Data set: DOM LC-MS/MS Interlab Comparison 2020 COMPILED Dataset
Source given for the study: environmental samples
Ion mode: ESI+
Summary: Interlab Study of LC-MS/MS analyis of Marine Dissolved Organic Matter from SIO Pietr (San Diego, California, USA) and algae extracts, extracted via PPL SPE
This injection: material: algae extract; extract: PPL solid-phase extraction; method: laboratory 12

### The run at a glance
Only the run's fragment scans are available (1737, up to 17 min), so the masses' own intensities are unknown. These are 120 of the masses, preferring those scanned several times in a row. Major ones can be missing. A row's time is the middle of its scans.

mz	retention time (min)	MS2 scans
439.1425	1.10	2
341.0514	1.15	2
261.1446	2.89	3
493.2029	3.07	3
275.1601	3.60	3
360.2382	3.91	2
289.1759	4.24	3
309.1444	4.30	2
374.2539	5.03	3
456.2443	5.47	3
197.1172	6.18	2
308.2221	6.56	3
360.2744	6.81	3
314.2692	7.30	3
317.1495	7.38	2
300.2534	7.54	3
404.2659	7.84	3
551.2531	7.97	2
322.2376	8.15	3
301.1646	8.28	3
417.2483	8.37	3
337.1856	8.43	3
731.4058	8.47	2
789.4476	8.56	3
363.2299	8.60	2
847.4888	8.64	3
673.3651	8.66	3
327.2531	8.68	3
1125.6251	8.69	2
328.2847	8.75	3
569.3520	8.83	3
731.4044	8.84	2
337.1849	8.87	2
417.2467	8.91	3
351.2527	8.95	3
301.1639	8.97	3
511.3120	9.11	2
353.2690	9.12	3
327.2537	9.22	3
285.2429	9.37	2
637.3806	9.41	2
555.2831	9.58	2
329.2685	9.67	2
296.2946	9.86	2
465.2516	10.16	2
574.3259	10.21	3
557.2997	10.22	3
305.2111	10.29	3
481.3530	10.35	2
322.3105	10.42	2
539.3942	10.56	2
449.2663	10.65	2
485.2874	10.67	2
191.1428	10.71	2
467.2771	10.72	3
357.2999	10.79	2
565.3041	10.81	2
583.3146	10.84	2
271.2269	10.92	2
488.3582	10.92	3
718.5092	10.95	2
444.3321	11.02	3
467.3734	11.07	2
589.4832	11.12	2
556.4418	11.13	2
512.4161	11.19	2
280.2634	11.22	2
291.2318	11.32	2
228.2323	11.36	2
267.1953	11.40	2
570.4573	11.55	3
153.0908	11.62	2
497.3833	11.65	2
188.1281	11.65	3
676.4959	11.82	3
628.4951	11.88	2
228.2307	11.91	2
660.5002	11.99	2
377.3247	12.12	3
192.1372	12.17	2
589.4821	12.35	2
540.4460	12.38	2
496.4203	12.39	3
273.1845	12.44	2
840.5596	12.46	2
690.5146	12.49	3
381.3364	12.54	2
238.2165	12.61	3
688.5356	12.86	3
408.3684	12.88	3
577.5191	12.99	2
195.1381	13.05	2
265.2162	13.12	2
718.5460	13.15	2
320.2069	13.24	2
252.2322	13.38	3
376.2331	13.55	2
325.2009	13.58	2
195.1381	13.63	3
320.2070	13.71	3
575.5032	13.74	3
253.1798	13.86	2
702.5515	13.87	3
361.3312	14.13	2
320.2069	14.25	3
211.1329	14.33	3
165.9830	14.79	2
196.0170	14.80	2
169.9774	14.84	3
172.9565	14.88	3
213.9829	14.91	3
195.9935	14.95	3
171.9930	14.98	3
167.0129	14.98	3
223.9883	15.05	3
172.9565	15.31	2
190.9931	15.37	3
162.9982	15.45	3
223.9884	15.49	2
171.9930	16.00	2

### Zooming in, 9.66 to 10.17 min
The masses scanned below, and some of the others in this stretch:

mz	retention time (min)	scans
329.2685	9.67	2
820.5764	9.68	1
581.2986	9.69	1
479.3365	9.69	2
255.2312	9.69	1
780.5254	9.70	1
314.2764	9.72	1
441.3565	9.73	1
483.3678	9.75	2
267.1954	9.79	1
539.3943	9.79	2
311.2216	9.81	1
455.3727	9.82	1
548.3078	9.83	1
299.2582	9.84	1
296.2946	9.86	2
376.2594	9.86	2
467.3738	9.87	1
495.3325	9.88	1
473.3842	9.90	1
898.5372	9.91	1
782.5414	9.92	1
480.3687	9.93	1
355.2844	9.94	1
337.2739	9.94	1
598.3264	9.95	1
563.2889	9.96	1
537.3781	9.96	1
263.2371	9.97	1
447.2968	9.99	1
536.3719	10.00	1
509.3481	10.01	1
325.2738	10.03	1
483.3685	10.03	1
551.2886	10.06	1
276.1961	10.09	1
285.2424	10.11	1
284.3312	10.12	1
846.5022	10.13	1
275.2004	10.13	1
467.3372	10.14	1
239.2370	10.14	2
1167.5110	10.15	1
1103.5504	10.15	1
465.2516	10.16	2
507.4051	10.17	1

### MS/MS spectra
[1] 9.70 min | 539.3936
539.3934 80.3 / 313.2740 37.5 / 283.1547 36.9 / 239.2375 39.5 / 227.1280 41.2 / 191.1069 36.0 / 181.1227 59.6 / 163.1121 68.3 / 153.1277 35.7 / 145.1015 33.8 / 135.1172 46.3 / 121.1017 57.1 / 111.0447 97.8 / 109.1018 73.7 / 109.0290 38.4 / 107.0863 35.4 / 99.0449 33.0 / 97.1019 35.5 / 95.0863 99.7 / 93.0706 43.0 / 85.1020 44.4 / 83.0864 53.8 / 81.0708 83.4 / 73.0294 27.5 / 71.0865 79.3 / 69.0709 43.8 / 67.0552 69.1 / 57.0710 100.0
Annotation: Fragments with one fitting formula: 145.1015 C11H13+, 111.0447 C6H7O2+, 109.1018 C8H13+, 109.0290 C6H5O2+, 107.0863 C8H11+, 99.0449 C5H7O2+, 97.1019 C7H13+, 95.0863 C7H11+, 93.0706 C7H9+, 85.1020 C6H13+, 83.0864 C6H11+, 81.0708 C6H9+, 73.0294 C3H5O2+, 71.0865 C5H11+, 69.0709 C5H9+, 67.0552 C5H7+.

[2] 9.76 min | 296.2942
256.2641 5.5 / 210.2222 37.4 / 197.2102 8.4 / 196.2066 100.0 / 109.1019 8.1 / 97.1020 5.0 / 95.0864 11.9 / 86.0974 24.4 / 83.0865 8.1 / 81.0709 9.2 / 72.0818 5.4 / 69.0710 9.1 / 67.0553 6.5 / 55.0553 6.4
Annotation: Ion C19H38NO+, likely [M+H]+ of C19H37NO; structure open. Confidence 0.81.
Annotated peaks: 55.0553: C4H7+; 67.0553: C5H7+; 69.0710: C5H9+; 72.0818: C4H10N+; 81.0709: C6H9+; 83.0865: C6H11+; 86.0974: C5H12N+; 95.0864: C7H11+; 97.1020: C7H13+; 109.1019: C8H13+; 196.2066: C13H26N+; 210.2222: C14H28N+

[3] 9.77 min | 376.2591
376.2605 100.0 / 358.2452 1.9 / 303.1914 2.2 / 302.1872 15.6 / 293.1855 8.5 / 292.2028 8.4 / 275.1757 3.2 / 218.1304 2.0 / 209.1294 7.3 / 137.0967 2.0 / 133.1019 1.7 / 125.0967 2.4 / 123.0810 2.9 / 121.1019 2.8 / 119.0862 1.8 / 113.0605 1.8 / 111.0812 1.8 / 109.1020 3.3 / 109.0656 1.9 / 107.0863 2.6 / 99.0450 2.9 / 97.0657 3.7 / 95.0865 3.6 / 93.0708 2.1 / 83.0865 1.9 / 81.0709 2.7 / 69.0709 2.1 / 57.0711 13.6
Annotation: Ion formula probably C21H34N3O3+. Confidence 0.58.
Annotated peaks: 57.0711: C4H9+; 69.0709: C5H9+; 81.0709: C6H9+; 83.0865: C6H11+; 93.0708: C7H9+; 95.0865: C7H11+; 97.0657: C6H9O+; 99.0450: C5H7O2+; 107.0863: C8H11+; 109.0656: C7H9O+; 109.1020: C8H13+; 111.0812: C7H11O+; 113.0605: C6H9O2+; 119.0862: C9H11+; 209.1294: C11H17N2O2+; 218.1304: C12H16N3O+; 292.2028: C16H26N3O2+; 302.1872: C17H24N3O2+; 376.2605: precursor
Chance of each structure for C21H33N3O3 [M+H]+: CC(C)(C)C(=O)Nc1cc(NC(=O)C(C)(C)C)cc(NC(=O)C(C)(C)C)c1, p=38%; 16-[(aminocarbonyl)hydrazono]stachan-18-oic acid, CC12CCC3C(CCC4C(C)(C(=O)O)CCCC34C)(CC1=NNC(N)=O)C2, p=6%; other, p=56%

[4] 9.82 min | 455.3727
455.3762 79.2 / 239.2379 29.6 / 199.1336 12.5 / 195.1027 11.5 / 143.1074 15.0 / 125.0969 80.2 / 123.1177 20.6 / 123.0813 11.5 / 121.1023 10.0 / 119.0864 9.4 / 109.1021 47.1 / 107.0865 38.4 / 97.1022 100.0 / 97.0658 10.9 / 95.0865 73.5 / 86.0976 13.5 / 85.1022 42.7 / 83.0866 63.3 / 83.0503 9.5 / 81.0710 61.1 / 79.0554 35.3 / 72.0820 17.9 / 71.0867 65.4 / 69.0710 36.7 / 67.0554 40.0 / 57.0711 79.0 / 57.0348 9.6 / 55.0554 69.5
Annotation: Fragments with one fitting formula: 143.1074 C8H15O2+, 119.0864 C9H11+, 109.1021 C8H13+, 107.0865 C8H11+, 97.1022 C7H13+, 97.0658 C6H9O+, 95.0865 C7H11+, 86.0976 C5H12N+, 85.1022 C6H13+, 83.0866 C6H11+, 83.0503 C5H7O+, 81.0710 C6H9+, 79.0554 C6H7+.

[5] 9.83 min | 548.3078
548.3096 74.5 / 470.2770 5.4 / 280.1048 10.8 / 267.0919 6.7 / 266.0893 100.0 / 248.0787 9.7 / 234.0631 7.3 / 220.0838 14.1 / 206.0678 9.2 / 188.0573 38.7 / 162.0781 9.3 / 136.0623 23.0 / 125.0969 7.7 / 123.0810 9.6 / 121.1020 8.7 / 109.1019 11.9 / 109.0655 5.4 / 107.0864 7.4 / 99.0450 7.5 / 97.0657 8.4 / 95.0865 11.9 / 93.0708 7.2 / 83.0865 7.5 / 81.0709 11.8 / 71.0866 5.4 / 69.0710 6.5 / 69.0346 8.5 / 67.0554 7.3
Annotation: Fragments with one fitting formula: 109.1019 C8H13+, 109.0655 C7H9O+, 107.0864 C8H11+, 99.0450 C5H7O2+, 97.0657 C6H9O+, 95.0865 C7H11+, 93.0708 C7H9+, 83.0865 C6H11+, 81.0709 C6H9+, 71.0866 C5H11+, 69.0710 C5H9+, 69.0346 C4H5O+.

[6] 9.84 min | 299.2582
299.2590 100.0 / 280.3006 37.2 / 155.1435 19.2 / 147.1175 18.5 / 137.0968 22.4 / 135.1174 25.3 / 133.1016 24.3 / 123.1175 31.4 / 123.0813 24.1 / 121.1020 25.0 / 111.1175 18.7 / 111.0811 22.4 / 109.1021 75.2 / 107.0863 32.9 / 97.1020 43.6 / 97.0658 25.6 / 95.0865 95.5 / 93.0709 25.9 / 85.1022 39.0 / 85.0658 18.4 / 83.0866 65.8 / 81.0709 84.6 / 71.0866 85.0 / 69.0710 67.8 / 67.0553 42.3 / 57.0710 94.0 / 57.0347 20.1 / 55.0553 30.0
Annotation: Fragments with one fitting formula: 111.1175 C8H15+, 111.0811 C7H11O+, 109.1021 C8H13+, 97.1020 C7H13+, 97.0658 C6H9O+, 95.0865 C7H11+, 93.0709 C7H9+, 85.1022 C6H13+, 85.0658 C5H9O+, 83.0866 C6H11+, 81.0709 C6H9+, 71.0866 C5H11+, 69.0710 C5H9+, 67.0553 C5H7+.

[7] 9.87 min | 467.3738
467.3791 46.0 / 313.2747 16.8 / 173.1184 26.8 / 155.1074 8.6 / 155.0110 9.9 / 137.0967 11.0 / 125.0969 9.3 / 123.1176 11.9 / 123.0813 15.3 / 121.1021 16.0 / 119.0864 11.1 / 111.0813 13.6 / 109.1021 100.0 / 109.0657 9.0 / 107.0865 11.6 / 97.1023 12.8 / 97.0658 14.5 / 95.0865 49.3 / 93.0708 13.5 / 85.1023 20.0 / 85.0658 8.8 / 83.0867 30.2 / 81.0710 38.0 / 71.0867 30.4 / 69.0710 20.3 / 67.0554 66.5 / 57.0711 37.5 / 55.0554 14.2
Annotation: Ion formula probably C28H51O5+. Confidence 0.81.
Annotated peaks: 55.0554: C4H7+; 57.0711: C4H9+; 67.0554: C5H7+; 69.0710: C5H9+; 71.0867: C5H11+; 81.0710: C6H9+; 83.0867: C6H11+; 85.0658: C5H9O+; 85.1023: C6H13+; 93.0708: C7H9+; 95.0865: C7H11+; 97.0658: C6H9O+; 97.1023: C7H13+; 107.0865: C8H11+; 109.0657: C7H9O+; 109.1021: C8H13+; 111.0813: C7H11O+; 119.0864: C9H11+; 155.1074: C9H15O2+; 173.1184: C9H17O3+; 313.2747: C19H37O3+; 467.3791: precursor

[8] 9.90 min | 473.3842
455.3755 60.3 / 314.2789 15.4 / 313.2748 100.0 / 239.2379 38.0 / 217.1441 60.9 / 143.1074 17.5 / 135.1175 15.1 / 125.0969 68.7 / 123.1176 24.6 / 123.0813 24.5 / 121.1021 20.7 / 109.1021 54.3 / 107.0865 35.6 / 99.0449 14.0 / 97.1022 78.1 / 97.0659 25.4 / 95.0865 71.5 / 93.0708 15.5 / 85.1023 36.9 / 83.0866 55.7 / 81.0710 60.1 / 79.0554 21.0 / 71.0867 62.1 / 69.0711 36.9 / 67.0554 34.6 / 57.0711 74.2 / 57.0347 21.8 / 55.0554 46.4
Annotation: Ion formula probably C27H53O6+.
Annotated peaks: 55.0554: C4H7+; 57.0347: C3H5O+; 57.0711: C4H9+; 67.0554: C5H7+; 69.0711: C5H9+; 71.0867: C5H11+; 79.0554: C6H7+; 81.0710: C6H9+; 83.0866: C6H11+; 85.1023: C6H13+; 93.0708: C7H9+; 95.0865: C7H11+; 97.0659: C6H9O+; 97.1022: C7H13+; 99.0449: C5H7O2+; 107.0865: C8H11+; 109.1021: C8H13+; 143.1074: C8H15O2+; 217.1441: C11H21O4+; 239.2379: C16H31O+; 313.2748: C19H37O3+; 455.3755: C27H51O5+

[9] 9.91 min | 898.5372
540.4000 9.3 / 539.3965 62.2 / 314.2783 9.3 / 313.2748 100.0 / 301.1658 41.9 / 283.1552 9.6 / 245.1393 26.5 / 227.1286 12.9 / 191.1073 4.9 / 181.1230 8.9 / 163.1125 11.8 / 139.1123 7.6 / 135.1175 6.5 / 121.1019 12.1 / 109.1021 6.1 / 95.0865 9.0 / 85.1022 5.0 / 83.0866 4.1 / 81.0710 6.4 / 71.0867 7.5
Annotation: Ion C43H80NO18+, likely [M+NH4]+ of C43H76O18; structure open. Confidence 0.79.
Annotated peaks: 71.0867: C5H11+; 81.0710: C6H9+; 83.0866: C6H11+; 85.1022: C6H13+; 95.0865: C7H11+; 109.1021: C8H13+; 139.1123: C9H15O+; 163.1125: C11H15O+; 181.1230: C11H17O2+; 191.1073: C12H15O2+; 227.1286: C12H19O4+; 245.1393: C12H21O5+; 283.1552: C15H23O5+; 301.1658: C15H25O6+; 313.2748: C19H37O3+; 539.3965: C31H55O7+

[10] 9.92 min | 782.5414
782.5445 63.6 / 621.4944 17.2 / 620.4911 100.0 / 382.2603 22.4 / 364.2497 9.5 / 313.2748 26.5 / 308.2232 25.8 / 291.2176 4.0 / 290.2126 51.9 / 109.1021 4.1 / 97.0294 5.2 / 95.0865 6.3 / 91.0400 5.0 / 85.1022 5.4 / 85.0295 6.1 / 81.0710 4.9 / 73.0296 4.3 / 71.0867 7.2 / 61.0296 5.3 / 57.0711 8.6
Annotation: Mass differences fit C6H10O5 to 620.4911. Fragments with one fitting formula: 97.0294 C5H5O2+, 95.0865 C7H11+, 85.1022 C6H13+, 85.0295 C4H5O2+.

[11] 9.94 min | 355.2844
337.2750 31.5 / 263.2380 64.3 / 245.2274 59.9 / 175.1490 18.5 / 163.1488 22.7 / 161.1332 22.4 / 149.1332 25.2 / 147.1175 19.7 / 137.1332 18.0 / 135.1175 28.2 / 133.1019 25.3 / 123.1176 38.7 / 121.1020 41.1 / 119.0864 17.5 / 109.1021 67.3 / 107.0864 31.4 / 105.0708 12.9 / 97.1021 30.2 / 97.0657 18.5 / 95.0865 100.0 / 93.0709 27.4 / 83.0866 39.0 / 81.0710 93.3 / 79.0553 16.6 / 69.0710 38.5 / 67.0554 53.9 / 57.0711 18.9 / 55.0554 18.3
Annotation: Ion C21H39O4+, likely [M+H]+ of C21H38O4; structure open. Confidence 0.97.
Annotated peaks: 55.0554: C4H7+; 57.0711: C4H9+; 67.0554: C5H7+; 69.0710: C5H9+; 79.0553: C6H7+; 81.0710: C6H9+; 83.0866: C6H11+; 93.0709: C7H9+; 95.0865: C7H11+; 97.0657: C6H9O+; 97.1021: C7H13+; 105.0708: C8H9+; 107.0864: C8H11+; 109.1021: C8H13+; 119.0864: C9H11+; 137.1332: C10H17+; 147.1175: C11H15+; 149.1332: C11H17+; 161.1332: C12H17+; 163.1488: C12H19+; 175.1490: C13H19+; 245.2274: C18H29+; 263.2380: C18H31O+; 337.2750: C21H37O3+

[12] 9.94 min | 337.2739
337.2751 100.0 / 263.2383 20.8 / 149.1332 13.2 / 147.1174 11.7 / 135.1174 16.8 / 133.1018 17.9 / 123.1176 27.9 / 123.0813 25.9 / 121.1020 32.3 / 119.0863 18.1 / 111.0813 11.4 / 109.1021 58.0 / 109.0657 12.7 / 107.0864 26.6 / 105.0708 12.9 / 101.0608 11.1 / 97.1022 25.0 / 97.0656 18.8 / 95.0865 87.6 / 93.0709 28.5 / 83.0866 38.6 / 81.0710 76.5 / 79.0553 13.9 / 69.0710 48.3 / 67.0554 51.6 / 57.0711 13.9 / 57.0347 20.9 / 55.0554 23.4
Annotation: Probably MG 18:2, C21H38O4, as [M+H-H2O]+. Confidence 0.90.
Annotated peaks: 55.0554: C4H7+; 57.0347: C3H5O+; 57.0711: C4H9+; 67.0554: C5H7+; 69.0710: C5H9+; 79.0553: C6H7+; 81.0710: C6H9+; 83.0866: C6H11+; 93.0709: C7H9+; 95.0865: C7H11+; 97.0656: C6H9O+; 97.1022: C7H13+; 101.0608: C5H9O2+; 105.0708: C8H9+; 107.0864: C8H11+; 109.0657: C7H9O+; 109.1021: C8H13+; 111.0813: C7H11O+; 119.0863: C9H11+; 147.1174: C11H15+; 149.1332: C11H17+; 263.2383: C18H31O+; 337.2751: precursor

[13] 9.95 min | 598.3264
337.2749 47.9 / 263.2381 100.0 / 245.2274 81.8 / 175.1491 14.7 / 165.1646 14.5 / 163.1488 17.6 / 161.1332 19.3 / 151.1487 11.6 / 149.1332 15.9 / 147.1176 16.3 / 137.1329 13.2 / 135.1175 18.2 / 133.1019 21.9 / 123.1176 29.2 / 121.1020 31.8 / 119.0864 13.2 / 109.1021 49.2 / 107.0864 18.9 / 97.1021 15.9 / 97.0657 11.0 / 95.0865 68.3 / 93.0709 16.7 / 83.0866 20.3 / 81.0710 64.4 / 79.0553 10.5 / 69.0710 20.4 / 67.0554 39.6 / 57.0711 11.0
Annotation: Tentatively the lipid SQMG 18:2 (C27H48O11S, [M+NH4]+). Confidence 0.57.
Annotated peaks: 57.0711: C4H9+; 67.0554: C5H7+; 69.0710: C5H9+; 79.0553: C6H7+; 81.0710: C6H9+; 83.0866: C6H11+; 93.0709: C7H9+; 95.0865: C7H11+; 97.0657: C6H9O+; 97.1021: C7H13+; 107.0864: C8H11+; 109.1021: C8H13+; 119.0864: C9H11+; 137.1329: C10H17+; 147.1176: C11H15+; 149.1332: C11H17+; 151.1487: C11H19+; 161.1332: C12H17+; 163.1488: C12H19+; 165.1646: C12H21+; 175.1491: C13H19+; 245.2274: C18H29+; 263.2381: C18H31O+; 337.2749: C21H37O3+

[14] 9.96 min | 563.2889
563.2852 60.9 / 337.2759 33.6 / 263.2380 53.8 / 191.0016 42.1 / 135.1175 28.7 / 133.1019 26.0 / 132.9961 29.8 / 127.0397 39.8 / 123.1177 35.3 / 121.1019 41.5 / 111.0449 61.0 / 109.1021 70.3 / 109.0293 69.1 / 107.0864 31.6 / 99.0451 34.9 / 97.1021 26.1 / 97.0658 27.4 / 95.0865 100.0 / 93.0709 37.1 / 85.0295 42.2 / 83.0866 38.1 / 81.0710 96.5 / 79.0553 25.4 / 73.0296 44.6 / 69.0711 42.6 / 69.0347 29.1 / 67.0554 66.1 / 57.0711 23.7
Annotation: Elutes with scan 13, and together they fit one molecule, C27H48O11S, as [M+NH4]+ there and [M+H-H2O]+ here. From this scan alone: Formula candidates: C27H47O10S+ 0.45. Fragments with one fitting formula: 127.0397 C6H7O3+, 111.0449 C6H7O2+, 109.1021 C8H13+, 109.0293 C6H5O2+, 107.0864 C8H11+, 99.0451 C5H7O2+, 97.1021 C7H13+, 97.0658 C6H9O+, 95.0865 C7H11+, 93.0709 C7H9+, 85.0295 C4H5O2+, 83.0866 C6H11+, 81.0710 C6H9+, 79.0553 C6H7+.

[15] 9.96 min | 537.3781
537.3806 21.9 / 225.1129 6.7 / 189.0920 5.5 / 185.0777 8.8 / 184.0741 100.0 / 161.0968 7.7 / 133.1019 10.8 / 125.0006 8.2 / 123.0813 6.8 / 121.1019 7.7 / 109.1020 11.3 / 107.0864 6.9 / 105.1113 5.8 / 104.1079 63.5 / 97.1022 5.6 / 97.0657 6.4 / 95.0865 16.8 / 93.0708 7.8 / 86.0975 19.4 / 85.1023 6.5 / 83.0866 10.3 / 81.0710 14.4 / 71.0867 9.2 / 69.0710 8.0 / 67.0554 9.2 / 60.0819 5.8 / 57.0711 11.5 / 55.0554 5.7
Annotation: Fragments with one fitting formula: 109.1020 C8H13+, 107.0864 C8H11+, 104.1079 C5H14NO+, 97.1022 C7H13+, 97.0657 C6H9O+, 95.0865 C7H11+, 93.0708 C7H9+, 86.0975 C5H12N+, 85.1023 C6H13+, 83.0866 C6H11+, 81.0710 C6H9+, 71.0867 C5H11+, 69.0710 C5H9+.

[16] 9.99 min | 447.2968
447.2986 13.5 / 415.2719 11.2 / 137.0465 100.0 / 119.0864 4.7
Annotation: Formula candidates: C24H39N4O4+ 0.29. Fragments with one fitting formula: 137.0465 C5H5N4O+.

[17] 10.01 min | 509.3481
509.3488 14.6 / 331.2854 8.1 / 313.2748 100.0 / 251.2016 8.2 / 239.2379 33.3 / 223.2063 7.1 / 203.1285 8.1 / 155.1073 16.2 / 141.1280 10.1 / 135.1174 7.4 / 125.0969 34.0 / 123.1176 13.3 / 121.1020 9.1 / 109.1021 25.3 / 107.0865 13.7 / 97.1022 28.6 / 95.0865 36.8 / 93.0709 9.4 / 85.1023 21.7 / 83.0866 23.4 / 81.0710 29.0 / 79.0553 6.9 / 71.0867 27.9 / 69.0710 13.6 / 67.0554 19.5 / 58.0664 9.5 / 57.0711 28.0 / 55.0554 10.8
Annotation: Formula candidates: C29H49O7+ 0.30. Fragments with one fitting formula: 109.1021 C8H13+, 107.0865 C8H11+, 97.1022 C7H13+, 95.0865 C7H11+, 93.0709 C7H9+, 85.1023 C6H13+, 83.0866 C6H11+, 81.0710 C6H9+, 79.0553 C6H7+.

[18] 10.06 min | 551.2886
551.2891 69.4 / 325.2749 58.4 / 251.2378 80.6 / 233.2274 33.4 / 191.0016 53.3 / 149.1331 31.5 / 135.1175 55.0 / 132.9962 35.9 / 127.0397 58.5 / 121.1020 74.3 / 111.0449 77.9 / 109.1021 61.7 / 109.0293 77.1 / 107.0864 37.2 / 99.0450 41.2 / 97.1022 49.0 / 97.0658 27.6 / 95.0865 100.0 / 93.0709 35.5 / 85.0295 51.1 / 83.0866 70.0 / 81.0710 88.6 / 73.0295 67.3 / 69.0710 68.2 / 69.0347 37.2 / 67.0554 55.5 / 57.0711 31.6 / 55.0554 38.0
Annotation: Formula candidates: C33H40N2NaO4+ 0.41. Fragments with one fitting formula: 149.1331 C11H17+, 127.0397 C6H7O3+, 111.0449 C6H7O2+, 109.1021 C8H13+, 109.0293 C6H5O2+, 107.0864 C8H11+, 99.0450 C5H7O2+, 97.1022 C7H13+, 97.0658 C6H9O+, 95.0865 C7H11+, 93.0709 C7H9+, 85.0295 C4H5O2+, 83.0866 C6H11+, 81.0710 C6H9+, 73.0295 C3H5O2+.

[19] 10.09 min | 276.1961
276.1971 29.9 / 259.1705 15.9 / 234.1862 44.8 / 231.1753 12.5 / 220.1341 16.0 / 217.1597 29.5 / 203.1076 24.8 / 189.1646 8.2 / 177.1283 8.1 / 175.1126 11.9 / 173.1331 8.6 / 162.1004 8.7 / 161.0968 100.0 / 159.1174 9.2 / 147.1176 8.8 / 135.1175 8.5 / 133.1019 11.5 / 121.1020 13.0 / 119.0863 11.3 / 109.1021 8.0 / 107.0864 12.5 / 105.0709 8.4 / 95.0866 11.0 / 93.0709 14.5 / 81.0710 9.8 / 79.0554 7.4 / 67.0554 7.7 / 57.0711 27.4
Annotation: Ion formula probably C17H26NO2+. Confidence 0.82.
Annotated peaks: 57.0711: C4H9+; 67.0554: C5H7+; 79.0554: C6H7+; 81.0710: C6H9+; 93.0709: C7H9+; 95.0866: C7H11+; 105.0709: C8H9+; 107.0864: C8H11+; 109.1021: C8H13+; 119.0863: C9H11+; 147.1176: C11H15+; 159.1174: C12H15+; 161.0968: C11H13O+; 173.1331: C13H17+; 175.1126: C12H15O+; 177.1283: C12H17O+; 189.1646: C14H21+; 203.1076: C13H15O2+; 217.1597: C15H21O+; 220.1341: C13H18NO2+; 231.1753: C16H23O+; 234.1862: C15H24NO+; 259.1705: C17H23O2+; 276.1971: precursor

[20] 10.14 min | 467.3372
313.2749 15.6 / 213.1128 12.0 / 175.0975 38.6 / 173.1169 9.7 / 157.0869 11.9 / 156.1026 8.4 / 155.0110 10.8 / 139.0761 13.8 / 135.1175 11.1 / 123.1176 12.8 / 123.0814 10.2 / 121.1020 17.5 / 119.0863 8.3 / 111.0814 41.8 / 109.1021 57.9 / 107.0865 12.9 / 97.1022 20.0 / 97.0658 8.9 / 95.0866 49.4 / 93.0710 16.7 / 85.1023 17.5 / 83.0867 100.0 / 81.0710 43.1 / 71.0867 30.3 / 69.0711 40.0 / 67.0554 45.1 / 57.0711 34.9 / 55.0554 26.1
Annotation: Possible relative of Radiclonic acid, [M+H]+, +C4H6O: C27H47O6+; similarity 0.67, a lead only. Formula candidates: C27H47O6+ 0.56. If right, neutral C27H46O6, [M+H]+. Under C27H47O6+: peaks explained: 313.2749 C19H37O3+, 213.1128 C11H17O4+, 175.0975 C8H15O4+, 157.0869 C8H13O3+, 139.0761 C8H11O2+, 119.0863 C9H11+, 111.0814 C7H11O+, 109.1021 C8H13+, 107.0865 C8H11+, 97.1022 C7H13+, 97.0658 C6H9O+, 95.0866 C7H11+, 93.0710 C7H9+, 85.1023 C6H13+, 83.0867 C6H11+, 81.0710 C6H9+, 71.0867 C5H11+, 69.0711 C5H9+, 67.0554 C5H7+, 57.0711 C4H9+, 55.0554 C4H7+.

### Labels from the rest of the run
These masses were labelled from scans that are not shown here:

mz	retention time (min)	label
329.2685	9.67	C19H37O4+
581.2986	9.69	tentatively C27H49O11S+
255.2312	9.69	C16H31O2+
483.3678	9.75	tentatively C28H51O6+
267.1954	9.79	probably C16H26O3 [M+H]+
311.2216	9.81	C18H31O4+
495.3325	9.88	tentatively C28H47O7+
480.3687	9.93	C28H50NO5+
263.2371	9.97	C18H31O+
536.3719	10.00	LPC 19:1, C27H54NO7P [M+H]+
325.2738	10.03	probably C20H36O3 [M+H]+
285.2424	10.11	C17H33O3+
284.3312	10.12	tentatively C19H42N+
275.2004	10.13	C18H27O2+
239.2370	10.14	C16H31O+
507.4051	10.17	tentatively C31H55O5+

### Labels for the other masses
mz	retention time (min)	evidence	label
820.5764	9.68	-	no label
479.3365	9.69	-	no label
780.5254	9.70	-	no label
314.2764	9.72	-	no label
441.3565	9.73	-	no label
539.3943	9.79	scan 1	no label
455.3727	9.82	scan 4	no label
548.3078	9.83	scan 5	no label
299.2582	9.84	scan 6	no label
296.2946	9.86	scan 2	probably C19H37NO [M+H]+
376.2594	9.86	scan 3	tentatively C21H34N3O3+
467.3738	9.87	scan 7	tentatively C28H51O5+
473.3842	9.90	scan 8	tentatively C27H53O6+
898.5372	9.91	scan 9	probably C43H76O18 [M+NH4]+
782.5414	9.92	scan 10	no label
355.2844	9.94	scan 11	probably C21H38O4 [M+H]+
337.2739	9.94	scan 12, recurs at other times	likely MG 18:2, C21H38O4 [M+H-H2O]+ (perhaps background, or a peak's tail)
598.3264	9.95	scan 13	tentatively SQMG 18:2, C27H48O11S [M+NH4]+
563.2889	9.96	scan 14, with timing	probably [M+H-H2O]+ of the molecule that gives 598.3264 (tentatively SQMG 18:2)
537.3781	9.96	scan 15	no label
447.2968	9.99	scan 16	no label
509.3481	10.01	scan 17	no label
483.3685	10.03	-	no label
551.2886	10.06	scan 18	no label
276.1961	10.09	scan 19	tentatively C17H26NO2+
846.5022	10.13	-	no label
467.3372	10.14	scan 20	no label
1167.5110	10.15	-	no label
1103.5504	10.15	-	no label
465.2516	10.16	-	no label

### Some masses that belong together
- At 9.95 min, 2 masses probably come from one molecule, tentatively SQMG 18:2 (C27H48O11S): 598.3264 [M+NH4]+ and 563.2889 [M+H-H2O]+.